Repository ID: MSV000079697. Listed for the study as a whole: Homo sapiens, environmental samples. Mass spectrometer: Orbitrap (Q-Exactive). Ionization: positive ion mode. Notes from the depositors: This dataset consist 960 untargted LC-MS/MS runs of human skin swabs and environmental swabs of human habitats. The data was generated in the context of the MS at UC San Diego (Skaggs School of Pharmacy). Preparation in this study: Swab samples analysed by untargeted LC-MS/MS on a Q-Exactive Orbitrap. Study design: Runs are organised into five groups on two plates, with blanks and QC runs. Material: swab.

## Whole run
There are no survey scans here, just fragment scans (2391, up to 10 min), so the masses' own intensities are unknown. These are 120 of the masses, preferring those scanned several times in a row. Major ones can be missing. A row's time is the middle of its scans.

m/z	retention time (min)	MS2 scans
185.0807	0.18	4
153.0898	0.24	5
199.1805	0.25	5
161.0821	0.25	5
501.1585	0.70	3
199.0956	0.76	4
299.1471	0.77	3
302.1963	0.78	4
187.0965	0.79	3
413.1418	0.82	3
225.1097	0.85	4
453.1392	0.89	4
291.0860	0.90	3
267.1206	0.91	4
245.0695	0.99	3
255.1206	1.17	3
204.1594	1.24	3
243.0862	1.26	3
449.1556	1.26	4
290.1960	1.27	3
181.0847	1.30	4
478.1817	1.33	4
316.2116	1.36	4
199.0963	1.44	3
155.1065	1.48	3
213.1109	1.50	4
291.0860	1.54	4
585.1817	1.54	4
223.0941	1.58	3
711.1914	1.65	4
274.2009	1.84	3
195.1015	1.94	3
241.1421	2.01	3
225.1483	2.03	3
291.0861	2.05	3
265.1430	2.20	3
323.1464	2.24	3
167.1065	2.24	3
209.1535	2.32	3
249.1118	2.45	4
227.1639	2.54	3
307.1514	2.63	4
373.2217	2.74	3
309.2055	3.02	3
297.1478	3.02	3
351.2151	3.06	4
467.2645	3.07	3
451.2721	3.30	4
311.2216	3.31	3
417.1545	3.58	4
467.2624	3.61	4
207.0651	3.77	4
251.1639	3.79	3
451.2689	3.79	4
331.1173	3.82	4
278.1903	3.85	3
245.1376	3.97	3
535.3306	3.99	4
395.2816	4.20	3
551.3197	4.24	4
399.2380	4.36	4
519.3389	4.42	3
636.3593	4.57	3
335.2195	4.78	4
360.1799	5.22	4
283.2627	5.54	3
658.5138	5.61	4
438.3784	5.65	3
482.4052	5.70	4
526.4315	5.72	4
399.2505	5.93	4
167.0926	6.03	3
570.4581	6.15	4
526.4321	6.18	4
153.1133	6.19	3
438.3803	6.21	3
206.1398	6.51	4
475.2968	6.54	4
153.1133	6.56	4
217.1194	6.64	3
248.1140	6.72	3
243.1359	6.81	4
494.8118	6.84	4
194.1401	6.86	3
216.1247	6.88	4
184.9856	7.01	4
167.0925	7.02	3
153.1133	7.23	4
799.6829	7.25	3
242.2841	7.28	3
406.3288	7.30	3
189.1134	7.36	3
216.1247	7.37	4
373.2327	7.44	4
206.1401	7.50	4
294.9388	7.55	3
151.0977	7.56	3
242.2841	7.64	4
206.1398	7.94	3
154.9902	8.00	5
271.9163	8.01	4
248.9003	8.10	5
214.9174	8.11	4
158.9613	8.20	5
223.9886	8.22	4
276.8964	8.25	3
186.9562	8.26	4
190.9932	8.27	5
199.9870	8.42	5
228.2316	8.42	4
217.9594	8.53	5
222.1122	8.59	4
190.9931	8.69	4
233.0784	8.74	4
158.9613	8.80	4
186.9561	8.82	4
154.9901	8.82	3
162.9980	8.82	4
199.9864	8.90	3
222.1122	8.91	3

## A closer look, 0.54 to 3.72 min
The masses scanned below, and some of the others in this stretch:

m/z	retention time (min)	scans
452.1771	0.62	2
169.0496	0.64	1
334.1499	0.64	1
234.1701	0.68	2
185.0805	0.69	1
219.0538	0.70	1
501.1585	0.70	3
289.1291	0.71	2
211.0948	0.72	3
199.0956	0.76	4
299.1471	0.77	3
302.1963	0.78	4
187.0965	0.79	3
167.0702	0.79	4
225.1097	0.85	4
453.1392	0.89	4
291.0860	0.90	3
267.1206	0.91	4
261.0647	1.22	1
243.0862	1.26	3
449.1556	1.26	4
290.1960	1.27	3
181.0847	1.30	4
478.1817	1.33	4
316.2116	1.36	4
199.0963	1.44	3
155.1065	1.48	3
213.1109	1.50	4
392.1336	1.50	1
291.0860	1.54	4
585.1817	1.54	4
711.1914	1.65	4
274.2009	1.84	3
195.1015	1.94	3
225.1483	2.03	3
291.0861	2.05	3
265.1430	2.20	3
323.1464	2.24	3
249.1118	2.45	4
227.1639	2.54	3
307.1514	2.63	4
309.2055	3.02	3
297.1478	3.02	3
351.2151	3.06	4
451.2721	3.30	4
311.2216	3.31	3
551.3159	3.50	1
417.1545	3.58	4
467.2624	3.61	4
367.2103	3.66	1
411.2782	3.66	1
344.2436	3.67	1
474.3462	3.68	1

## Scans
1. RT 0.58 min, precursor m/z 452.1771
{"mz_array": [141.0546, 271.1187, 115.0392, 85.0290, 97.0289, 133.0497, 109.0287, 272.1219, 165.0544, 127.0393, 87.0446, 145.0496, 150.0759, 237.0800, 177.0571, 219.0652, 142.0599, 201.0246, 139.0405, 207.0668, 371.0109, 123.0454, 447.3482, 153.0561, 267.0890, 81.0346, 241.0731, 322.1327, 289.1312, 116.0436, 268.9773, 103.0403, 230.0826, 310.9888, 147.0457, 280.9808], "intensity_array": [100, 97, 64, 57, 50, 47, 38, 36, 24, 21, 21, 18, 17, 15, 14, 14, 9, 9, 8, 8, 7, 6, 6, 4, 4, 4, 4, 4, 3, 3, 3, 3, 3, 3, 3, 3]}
Tentatively COc1cc(OC2OC(COC3OCC(O)(CO)C3O)C(O)C(O)C2O)ccc1O or a related isomer (C18H26O12, [M+NH4]+).
Peak formulas, by exact mass: 85.0290 = C4H5O2+; 87.0446 = C4H7O2+; 97.0289 = C5H5O2+; 109.0287 = C6H5O2+; 115.0392 = C5H7O3+; 127.0393 = C6H7O3+; 133.0497 = C5H9O4+; 141.0546 = C7H9O3+; 145.0496 = C6H9O4+; 150.0759 = C5H12NO4+; 165.0544 = C9H9O3+; 177.0571 = C13H7N+•; 219.0652 = C12H11O4+

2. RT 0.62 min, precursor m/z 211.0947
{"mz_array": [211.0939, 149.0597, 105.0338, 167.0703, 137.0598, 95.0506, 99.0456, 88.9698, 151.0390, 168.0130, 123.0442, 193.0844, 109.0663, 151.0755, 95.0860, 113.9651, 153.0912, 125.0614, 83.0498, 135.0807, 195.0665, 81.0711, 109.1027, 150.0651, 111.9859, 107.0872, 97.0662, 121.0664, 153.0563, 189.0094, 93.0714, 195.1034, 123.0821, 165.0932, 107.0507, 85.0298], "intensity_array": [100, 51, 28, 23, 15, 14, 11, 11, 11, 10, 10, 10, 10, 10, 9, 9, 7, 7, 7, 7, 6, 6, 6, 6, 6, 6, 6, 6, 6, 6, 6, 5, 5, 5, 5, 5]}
Tentative composition C9H16NaO4+. This scan alone may not settle the call.

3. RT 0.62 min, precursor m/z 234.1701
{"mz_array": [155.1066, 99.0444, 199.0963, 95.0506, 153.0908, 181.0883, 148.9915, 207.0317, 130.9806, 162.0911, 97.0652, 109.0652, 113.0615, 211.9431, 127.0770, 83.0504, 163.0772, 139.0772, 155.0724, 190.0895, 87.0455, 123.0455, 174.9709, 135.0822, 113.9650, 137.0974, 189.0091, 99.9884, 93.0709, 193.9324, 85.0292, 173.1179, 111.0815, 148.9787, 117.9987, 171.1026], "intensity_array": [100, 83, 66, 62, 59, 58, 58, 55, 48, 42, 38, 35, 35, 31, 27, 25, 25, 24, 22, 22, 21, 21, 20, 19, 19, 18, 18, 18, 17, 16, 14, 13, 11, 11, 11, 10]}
Ion C11H24NO4+, likely [M+NH4]+ of C11H20O4; structure open. Much of the strong signal is not assigned to this ion.

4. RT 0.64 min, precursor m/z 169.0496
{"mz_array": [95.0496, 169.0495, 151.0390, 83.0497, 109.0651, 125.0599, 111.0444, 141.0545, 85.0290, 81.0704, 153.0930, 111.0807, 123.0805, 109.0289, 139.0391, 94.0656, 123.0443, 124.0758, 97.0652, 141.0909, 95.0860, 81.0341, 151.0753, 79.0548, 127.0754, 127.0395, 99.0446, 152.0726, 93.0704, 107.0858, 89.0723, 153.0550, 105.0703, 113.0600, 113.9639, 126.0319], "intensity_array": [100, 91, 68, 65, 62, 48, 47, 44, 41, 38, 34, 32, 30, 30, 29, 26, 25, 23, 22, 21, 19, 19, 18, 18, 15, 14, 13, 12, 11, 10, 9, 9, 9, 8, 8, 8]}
Ion C8H9O4+, likely [M+H]+ of C8H8O4; structure open.
Peak formulas, by exact mass: 79.0548 = C6H7+ (loss of C2H2O4); 81.0341 = C5H5O+ (loss of C3H4O3); 81.0704 = C6H9+ (loss of C2O4); 83.0497 = C5H7O+ (loss of C3H2O3); 85.0290 = C4H5O2+ (loss of C4H4O2); 95.0496 = C6H7O+ (loss of C2H2O3); 97.0652 = C6H9O+ (loss of C2O3); 99.0446 = C5H7O2+ (loss of C3H2O2); 109.0289 = C6H5O2+ (loss of C2H4O2); 111.0444 = C6H7O2+ (loss of C2H2O2); 113.0600 = C6H9O2+ (loss of C2O2); 123.0443 = C7H7O2+ (loss of CH2O2); 125.0599 = C7H9O2+ (loss of CO2); 127.0395 = C6H7O3+ (loss of C2H2O); 139.0391 = C7H7O3+ (loss of CH2O); 141.0545 = C7H9O3+ (loss of CO); 151.0390 = C8H7O3+ (loss of H2O); 169.0495 = precursor

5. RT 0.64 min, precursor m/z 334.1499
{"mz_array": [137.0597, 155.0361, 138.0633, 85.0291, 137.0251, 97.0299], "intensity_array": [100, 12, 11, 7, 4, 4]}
Likely 2-Hydroxy-4-(2-hydroxyethyl)phenyl-beta-D-glucopyranoside, OCCc1ccc(OC2OC(CO)C(O)C(O)C2O)c(O)c1 or a close isomer (C14H20O8, [M+NH4]+).
Structure candidates for C14H20O8 [M+NH4]+, most likely first: 2-Hydroxy-4-(2-hydroxyethyl)phenyl-beta-D-glucopyranoside, OCCc1ccc(OC2OC(CO)C(O)C(O)C2O)c(O)c1, p=0.11; Hydroxytyrosol 1-O-glucoside, OCC1OC(OCCc2ccc(O)c(O)c2)C(O)C(O)C1O, p=0.08; Cimidahurinine, OCCc1ccc(O)c(OC2OC(CO)C(O)C(O)C2O)c1, p=0.05; something else, p=0.76
Peak formulas, by exact mass: 85.0291 = C4H5O2+; 137.0597 = C8H9O2+

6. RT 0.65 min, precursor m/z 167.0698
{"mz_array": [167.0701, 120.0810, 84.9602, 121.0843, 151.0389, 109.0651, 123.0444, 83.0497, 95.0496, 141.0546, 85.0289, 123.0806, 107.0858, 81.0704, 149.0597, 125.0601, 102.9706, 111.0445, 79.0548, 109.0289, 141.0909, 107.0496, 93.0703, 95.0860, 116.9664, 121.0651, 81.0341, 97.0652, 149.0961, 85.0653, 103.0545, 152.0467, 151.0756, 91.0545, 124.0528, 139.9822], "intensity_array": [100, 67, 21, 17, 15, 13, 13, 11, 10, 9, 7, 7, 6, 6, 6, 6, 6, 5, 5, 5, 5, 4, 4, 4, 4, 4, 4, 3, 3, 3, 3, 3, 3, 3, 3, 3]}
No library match. Formula: undetermined. Small ions: 141.0546 C7H9O3+, 125.0601 C7H9O2+, 123.0444 C7H7O2+, 121.0651 C8H9O+, 111.0445 C6H7O2+, 109.0651 C7H9O+, 109.0289 C6H5O2+, 107.0858 C8H11+, 107.0496 C7H7O+, 97.0652 C6H9O+, 95.0860 C7H11+, 95.0496 C6H7O+, 93.0703 C7H9+, 85.0653 C5H9O+, 85.0289 C4H5O2+, 83.0497 C5H7O+, 81.0704 C6H9+.

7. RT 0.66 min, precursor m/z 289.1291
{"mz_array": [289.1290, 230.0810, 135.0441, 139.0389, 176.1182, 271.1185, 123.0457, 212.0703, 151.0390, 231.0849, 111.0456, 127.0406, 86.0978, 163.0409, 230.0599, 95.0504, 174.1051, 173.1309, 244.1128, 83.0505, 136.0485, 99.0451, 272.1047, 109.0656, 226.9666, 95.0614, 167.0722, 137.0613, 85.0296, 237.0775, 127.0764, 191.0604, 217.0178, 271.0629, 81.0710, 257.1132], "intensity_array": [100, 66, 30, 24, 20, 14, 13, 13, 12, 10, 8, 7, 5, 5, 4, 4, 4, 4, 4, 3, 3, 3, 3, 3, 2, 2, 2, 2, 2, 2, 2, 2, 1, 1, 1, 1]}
Ion C14H17N4O3+, likely [M+H]+ of C14H16N4O3; structure open.
Peak formulas, by exact mass: 109.0656 = C7H9O+; 135.0441 = C8H7O2+; 139.0389 = C7H7O3+; 151.0390 = C8H7O3+; 176.1182 = C10H14N3+; 212.0703 = C13H10NO2+ (loss of CH7N3O); 230.0810 = C13H12NO3+ (loss of CH5N3); 271.1185 = C14H15N4O2+ (loss of H2O); 289.1290 = precursor

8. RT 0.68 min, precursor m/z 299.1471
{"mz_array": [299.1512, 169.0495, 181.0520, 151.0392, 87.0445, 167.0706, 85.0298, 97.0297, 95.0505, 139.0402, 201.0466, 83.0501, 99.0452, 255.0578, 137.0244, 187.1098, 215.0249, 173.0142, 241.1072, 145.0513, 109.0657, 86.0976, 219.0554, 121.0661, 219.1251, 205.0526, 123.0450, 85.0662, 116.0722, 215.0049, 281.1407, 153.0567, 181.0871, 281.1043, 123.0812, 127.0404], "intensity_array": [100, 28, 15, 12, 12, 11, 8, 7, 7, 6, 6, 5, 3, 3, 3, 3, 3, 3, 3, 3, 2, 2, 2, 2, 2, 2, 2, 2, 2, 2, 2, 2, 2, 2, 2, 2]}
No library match. Formula: undetermined. Small ions: 169.0495 C8H9O4+, 145.0513 C7H5N4+, 87.0445 C4H7O2+.

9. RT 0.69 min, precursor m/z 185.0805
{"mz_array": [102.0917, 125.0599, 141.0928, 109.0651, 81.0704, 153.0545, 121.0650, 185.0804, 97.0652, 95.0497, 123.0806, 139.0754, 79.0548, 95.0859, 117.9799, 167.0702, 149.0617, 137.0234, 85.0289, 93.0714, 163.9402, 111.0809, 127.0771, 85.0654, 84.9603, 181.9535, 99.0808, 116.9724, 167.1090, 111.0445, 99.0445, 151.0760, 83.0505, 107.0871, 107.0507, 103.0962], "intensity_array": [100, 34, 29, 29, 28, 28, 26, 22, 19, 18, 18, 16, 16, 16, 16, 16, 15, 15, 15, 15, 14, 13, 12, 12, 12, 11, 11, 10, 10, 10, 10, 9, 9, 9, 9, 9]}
Ion C9H13O4+, likely [M+H]+ of C9H12O4; structure open.
Structure candidates for C9H12O4 [M+H]+, most likely first: Vanylglycol, COc1cc(C(O)CO)ccc1O, p=0.15; something else, p=0.85
Peak formulas, by exact mass: 79.0548 = C6H7+; 81.0704 = C6H9+; 85.0289 = C4H5O2+; 85.0654 = C5H9O+; 95.0497 = C6H7O+ (loss of C3H6O3); 95.0859 = C7H11+ (loss of C2H2O4); 97.0652 = C6H9O+ (loss of C3H4O3); 99.0445 = C5H7O2+ (loss of C4H6O2); 99.0808 = C6H11O+ (loss of C3H2O3); 109.0651 = C7H9O+ (loss of C2H4O3); 111.0445 = C6H7O2+ (loss of C3H6O2); 111.0809 = C7H11O+ (loss of C2H2O3); 121.0650 = C8H9O+ (loss of CH2O2 + H2O); 125.0599 = C7H9O2+ (loss of C2H4O2); 137.0234 = C7H5O3+; 139.0754 = C8H11O2+ (loss of CH2O2); 153.0545 = C8H9O3+ (loss of CH4O); 167.0702 = C9H11O3+ (loss of H2O); 185.0804 = precursor

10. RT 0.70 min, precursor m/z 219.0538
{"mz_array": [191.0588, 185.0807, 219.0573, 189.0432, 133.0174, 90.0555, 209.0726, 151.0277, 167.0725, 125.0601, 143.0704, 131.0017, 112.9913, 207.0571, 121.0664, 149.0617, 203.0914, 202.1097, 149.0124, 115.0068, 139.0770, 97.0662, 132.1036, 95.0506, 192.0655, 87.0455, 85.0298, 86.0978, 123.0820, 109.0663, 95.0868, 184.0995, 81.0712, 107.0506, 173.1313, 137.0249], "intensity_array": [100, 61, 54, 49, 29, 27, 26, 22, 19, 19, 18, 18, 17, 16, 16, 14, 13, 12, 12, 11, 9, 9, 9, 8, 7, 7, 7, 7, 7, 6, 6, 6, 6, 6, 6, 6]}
Probably not a sample metabolite as such: iron adduct ion, FeC5H15N4O2+. This scan alone may not settle the call.

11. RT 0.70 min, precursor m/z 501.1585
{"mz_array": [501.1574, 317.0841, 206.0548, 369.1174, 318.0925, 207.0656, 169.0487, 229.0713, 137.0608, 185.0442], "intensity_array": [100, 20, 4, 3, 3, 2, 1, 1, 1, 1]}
Tentatively COc1cc(OC)c(OC2OC(COC3OCC(O)(CO)C3O)C(O)C(O)C2O)c(OC)c1 or a related isomer (C20H30O13, [M+Na]+). Class: Organooxygen compounds.
Peak formulas, by exact mass: 169.0487 = C8H9O4+; 206.0548 = C9H11NaO4+•; 207.0656 = C11H11O4+; 229.0713 = C10H13O6+; 317.0841 = C11H18NaO9+; 369.1174 = C17H21O9+; 501.1574 = precursor

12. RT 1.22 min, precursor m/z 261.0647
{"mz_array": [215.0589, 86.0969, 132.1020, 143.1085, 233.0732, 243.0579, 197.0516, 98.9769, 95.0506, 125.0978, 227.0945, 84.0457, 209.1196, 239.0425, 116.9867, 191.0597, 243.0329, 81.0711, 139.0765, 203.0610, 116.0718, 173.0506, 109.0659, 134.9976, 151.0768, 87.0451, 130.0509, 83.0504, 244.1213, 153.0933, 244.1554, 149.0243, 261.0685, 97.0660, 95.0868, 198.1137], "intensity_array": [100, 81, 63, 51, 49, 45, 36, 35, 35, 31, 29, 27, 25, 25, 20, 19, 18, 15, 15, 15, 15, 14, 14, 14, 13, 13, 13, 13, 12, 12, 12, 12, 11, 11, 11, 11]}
Tentative composition C8H13N4O4S+. The call may need more than this one scan.

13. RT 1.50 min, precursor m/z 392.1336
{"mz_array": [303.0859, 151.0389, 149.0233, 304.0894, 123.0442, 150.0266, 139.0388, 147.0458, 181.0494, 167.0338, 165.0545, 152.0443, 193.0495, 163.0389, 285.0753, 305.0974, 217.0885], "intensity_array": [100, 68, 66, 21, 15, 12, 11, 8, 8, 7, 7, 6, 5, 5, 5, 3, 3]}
Ion C19H22NO8+, likely [M+NH4]+ of C19H18O8; structure open.
Peak formulas, by exact mass: 123.0442 = C7H7O2+; 139.0388 = C7H7O3+; 149.0233 = C8H5O3+; 151.0389 = C8H7O3+; 163.0389 = C9H7O3+; 165.0545 = C9H9O3+; 167.0338 = C8H7O4+; 181.0494 = C9H9O4+; 193.0495 = C10H9O4+; 285.0753 = C16H13O5+; 303.0859 = C16H15O6+ (loss of C3H7NO2)

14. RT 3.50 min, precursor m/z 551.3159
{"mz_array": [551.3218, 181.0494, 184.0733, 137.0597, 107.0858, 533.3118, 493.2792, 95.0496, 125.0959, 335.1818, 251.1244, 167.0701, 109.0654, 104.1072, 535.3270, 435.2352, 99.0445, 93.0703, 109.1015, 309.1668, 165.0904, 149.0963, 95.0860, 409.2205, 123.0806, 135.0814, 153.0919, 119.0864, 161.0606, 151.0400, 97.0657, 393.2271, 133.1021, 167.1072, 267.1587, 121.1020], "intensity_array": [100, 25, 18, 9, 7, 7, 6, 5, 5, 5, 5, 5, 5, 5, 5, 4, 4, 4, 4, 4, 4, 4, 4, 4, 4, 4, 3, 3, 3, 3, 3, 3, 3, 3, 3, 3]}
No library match. Formula: undetermined. Small ions: 137.0597 C8H9O2+, 109.1015 C8H13+, 107.0858 C8H11+, 104.1072 C5H14NO+, 99.0445 C5H7O2+, 95.0860 C7H11+, 95.0496 C6H7O+, 93.0703 C7H9+.

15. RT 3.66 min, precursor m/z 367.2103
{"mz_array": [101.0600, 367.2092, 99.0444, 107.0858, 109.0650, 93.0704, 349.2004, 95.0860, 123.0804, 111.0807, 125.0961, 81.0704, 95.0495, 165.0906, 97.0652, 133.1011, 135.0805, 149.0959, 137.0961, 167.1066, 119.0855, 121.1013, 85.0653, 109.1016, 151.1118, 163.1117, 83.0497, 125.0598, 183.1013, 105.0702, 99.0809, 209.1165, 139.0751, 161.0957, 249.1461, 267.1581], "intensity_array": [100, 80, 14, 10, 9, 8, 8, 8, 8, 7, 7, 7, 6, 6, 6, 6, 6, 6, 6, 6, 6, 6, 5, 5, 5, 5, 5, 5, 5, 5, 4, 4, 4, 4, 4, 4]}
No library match. Tentative formulas, best first: C20H31O6+, score 0.85. Assuming C20H31O6+: assigned ions: 349.2004 C20H29O5+, 209.1165 C12H17O3+, 183.1013 C10H15O3+, 167.1066 C10H15O2+, 165.0906 C10H13O2+, 163.1117 C11H15O+, 161.0957 C11H13O+, 151.1118 C10H15O+, 139.0751 C8H11O2+, 137.0961 C9H13O+, 125.0598 C7H9O2+, 119.0855 C9H11+, 111.0807 C7H11O+, 109.1016 C8H13+, 109.0650 C7H9O+, 107.0858 C8H11+, 105.0702 C8H9+, 101.0600 C5H9O2+, 99.0809 C6H11O+, 99.0444 C5H7O2+, 97.0652 C6H9O+, 95.0860 C7H11+, 95.0495 C6H7O+, 93.0704 C7H9+, 85.0653 C5H9O+, 83.0497 C5H7O+, 81.0704 C6H9+.

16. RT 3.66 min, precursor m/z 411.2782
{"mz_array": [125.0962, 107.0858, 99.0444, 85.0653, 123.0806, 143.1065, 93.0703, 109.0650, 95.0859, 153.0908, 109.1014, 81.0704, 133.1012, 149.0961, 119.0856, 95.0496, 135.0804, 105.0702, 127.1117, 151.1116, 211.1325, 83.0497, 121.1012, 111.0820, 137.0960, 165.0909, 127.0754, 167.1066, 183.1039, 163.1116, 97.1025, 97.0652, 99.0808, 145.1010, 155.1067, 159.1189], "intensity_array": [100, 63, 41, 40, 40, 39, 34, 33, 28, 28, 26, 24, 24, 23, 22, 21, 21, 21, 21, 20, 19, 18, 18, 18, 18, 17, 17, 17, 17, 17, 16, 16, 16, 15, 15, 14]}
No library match. Formula: undetermined. Small ions: 163.1116 C11H15O+, 155.1067 C9H15O2+, 151.1116 C10H15O+, 145.1010 C11H13+, 143.1065 C8H15O2+, 137.0960 C9H13O+, 127.1117 C8H15O+, 127.0754 C7H11O2+, 119.0856 C9H11+, 109.1014 C8H13+, 109.0650 C7H9O+, 107.0858 C8H11+, 105.0702 C8H9+, 99.0808 C6H11O+, 99.0444 C5H7O2+, 97.0652 C6H9O+, 95.0859 C7H11+, 95.0496 C6H7O+, 93.0703 C7H9+, 85.0653 C5H9O+, 83.0497 C5H7O+, 81.0704 C6H9+.

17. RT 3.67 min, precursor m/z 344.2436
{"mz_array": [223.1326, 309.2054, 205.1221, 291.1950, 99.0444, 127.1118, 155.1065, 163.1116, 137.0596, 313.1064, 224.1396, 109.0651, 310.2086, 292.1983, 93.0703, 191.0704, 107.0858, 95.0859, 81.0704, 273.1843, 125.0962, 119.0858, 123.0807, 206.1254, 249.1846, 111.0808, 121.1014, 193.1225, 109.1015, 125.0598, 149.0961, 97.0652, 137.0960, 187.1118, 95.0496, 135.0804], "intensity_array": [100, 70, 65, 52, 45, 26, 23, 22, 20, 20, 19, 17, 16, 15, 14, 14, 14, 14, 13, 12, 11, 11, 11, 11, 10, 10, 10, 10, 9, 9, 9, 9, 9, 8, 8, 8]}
Ion C18H34NO5+, likely [M+NH4]+ of C18H30O5; structure open.
Peak formulas, by exact mass: 81.0704 = C6H9+; 93.0703 = C7H9+; 95.0496 = C6H7O+; 95.0859 = C7H11+; 97.0652 = C6H9O+; 99.0444 = C5H7O2+; 107.0858 = C8H11+; 109.0651 = C7H9O+; 109.1015 = C8H13+; 111.0808 = C7H11O+; 119.0858 = C9H11+; 125.0598 = C7H9O2+; 127.1118 = C8H15O+; 137.0596 = C8H9O2+; 137.0960 = C9H13O+; 155.1065 = C9H15O2+; 163.1116 = C11H15O+; 187.1118 = C13H15O+; 249.1846 = C16H25O2+; 273.1843 = C18H25O2+; 291.1950 = C18H27O3+ (loss of 2 H2O + NH3); 309.2054 = C18H29O4+ (loss of H2O + NH3)

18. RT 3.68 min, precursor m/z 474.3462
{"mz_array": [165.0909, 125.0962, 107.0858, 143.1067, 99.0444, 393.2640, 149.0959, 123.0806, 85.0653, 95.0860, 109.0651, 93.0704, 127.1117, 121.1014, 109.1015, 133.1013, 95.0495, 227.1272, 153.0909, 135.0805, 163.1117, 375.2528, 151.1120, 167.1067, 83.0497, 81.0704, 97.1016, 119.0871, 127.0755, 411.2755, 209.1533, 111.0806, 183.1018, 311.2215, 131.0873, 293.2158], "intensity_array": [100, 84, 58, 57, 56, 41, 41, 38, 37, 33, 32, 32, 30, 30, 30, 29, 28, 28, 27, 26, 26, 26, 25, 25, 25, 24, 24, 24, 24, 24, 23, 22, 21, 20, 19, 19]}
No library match. Formula: undetermined. Small ions: 167.1067 C10H15O2+, 163.1117 C11H15O+, 151.1120 C10H15O+, 143.1067 C8H15O2+, 127.1117 C8H15O+, 127.0755 C7H11O2+, 111.0806 C7H11O+, 109.1015 C8H13+, 109.0651 C7H9O+, 107.0858 C8H11+, 99.0444 C5H7O2+, 97.1016 C7H13+, 95.0860 C7H11+, 95.0495 C6H7O+, 93.0704 C7H9+, 85.0653 C5H9O+, 83.0497 C5H7O+, 81.0704 C6H9+.

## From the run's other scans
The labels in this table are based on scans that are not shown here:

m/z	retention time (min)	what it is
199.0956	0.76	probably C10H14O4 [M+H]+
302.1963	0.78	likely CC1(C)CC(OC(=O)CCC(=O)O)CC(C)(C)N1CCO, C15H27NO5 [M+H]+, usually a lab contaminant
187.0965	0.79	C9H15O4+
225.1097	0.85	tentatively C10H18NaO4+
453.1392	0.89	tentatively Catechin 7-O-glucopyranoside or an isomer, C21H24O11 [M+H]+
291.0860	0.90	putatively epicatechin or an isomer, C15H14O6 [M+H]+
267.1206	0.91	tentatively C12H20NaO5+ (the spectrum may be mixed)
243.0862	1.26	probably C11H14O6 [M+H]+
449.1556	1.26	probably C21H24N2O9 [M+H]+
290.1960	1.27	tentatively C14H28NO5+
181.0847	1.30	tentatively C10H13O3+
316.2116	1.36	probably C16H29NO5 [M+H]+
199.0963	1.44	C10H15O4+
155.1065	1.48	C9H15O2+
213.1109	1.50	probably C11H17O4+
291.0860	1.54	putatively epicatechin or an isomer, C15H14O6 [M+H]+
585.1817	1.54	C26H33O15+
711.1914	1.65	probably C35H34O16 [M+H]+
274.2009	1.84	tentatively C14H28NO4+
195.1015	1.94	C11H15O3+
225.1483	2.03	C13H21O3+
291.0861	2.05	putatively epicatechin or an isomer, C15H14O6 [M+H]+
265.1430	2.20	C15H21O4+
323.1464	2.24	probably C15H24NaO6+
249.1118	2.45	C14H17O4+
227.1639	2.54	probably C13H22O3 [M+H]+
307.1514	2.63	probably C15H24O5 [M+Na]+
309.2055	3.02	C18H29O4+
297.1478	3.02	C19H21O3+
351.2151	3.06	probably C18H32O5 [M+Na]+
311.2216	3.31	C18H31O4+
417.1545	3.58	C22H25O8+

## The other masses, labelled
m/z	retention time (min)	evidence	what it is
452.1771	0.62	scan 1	tentatively COc1cc(OC2OC(COC3OCC(O)(CO)C3O)C(O)C(O)C2O)ccc1O or an isomer, C18H26O12 [M+NH4]+
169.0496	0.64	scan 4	probably C8H8O4 [M+H]+
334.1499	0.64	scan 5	likely 2-Hydroxy-4-(2-hydroxyethyl)phenyl-beta-D-glucopyranoside or an isomer, C14H20O8 [M+NH4]+
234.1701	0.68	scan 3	probably C11H20O4 [M+NH4]+ (the spectrum may be mixed)
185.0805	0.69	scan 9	probably C9H12O4 [M+H]+
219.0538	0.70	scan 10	probably an iron adduct ion
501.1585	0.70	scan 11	tentatively COc1cc(OC)c(OC2OC(COC3OCC(O)(CO)C3O)C(O)C(O)C2O)c(OC)c1 or an isomer, C20H30O13 [M+Na]+
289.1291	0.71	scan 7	probably C14H16N4O3 [M+H]+
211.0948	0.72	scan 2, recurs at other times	tentatively C9H16NaO4+ (perhaps background, or a peak's tail)
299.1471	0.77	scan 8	no label
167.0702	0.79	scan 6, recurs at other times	no label (perhaps background, or a peak's tail)
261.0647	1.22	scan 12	tentatively C8H13N4O4S+
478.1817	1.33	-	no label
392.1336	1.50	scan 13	probably C19H18O8 [M+NH4]+
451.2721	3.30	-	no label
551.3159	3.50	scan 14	no label
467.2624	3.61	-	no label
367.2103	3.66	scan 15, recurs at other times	no label (perhaps background, or a peak's tail)
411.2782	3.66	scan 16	no label
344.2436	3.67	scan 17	probably C18H30O5 [M+NH4]+
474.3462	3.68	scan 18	no label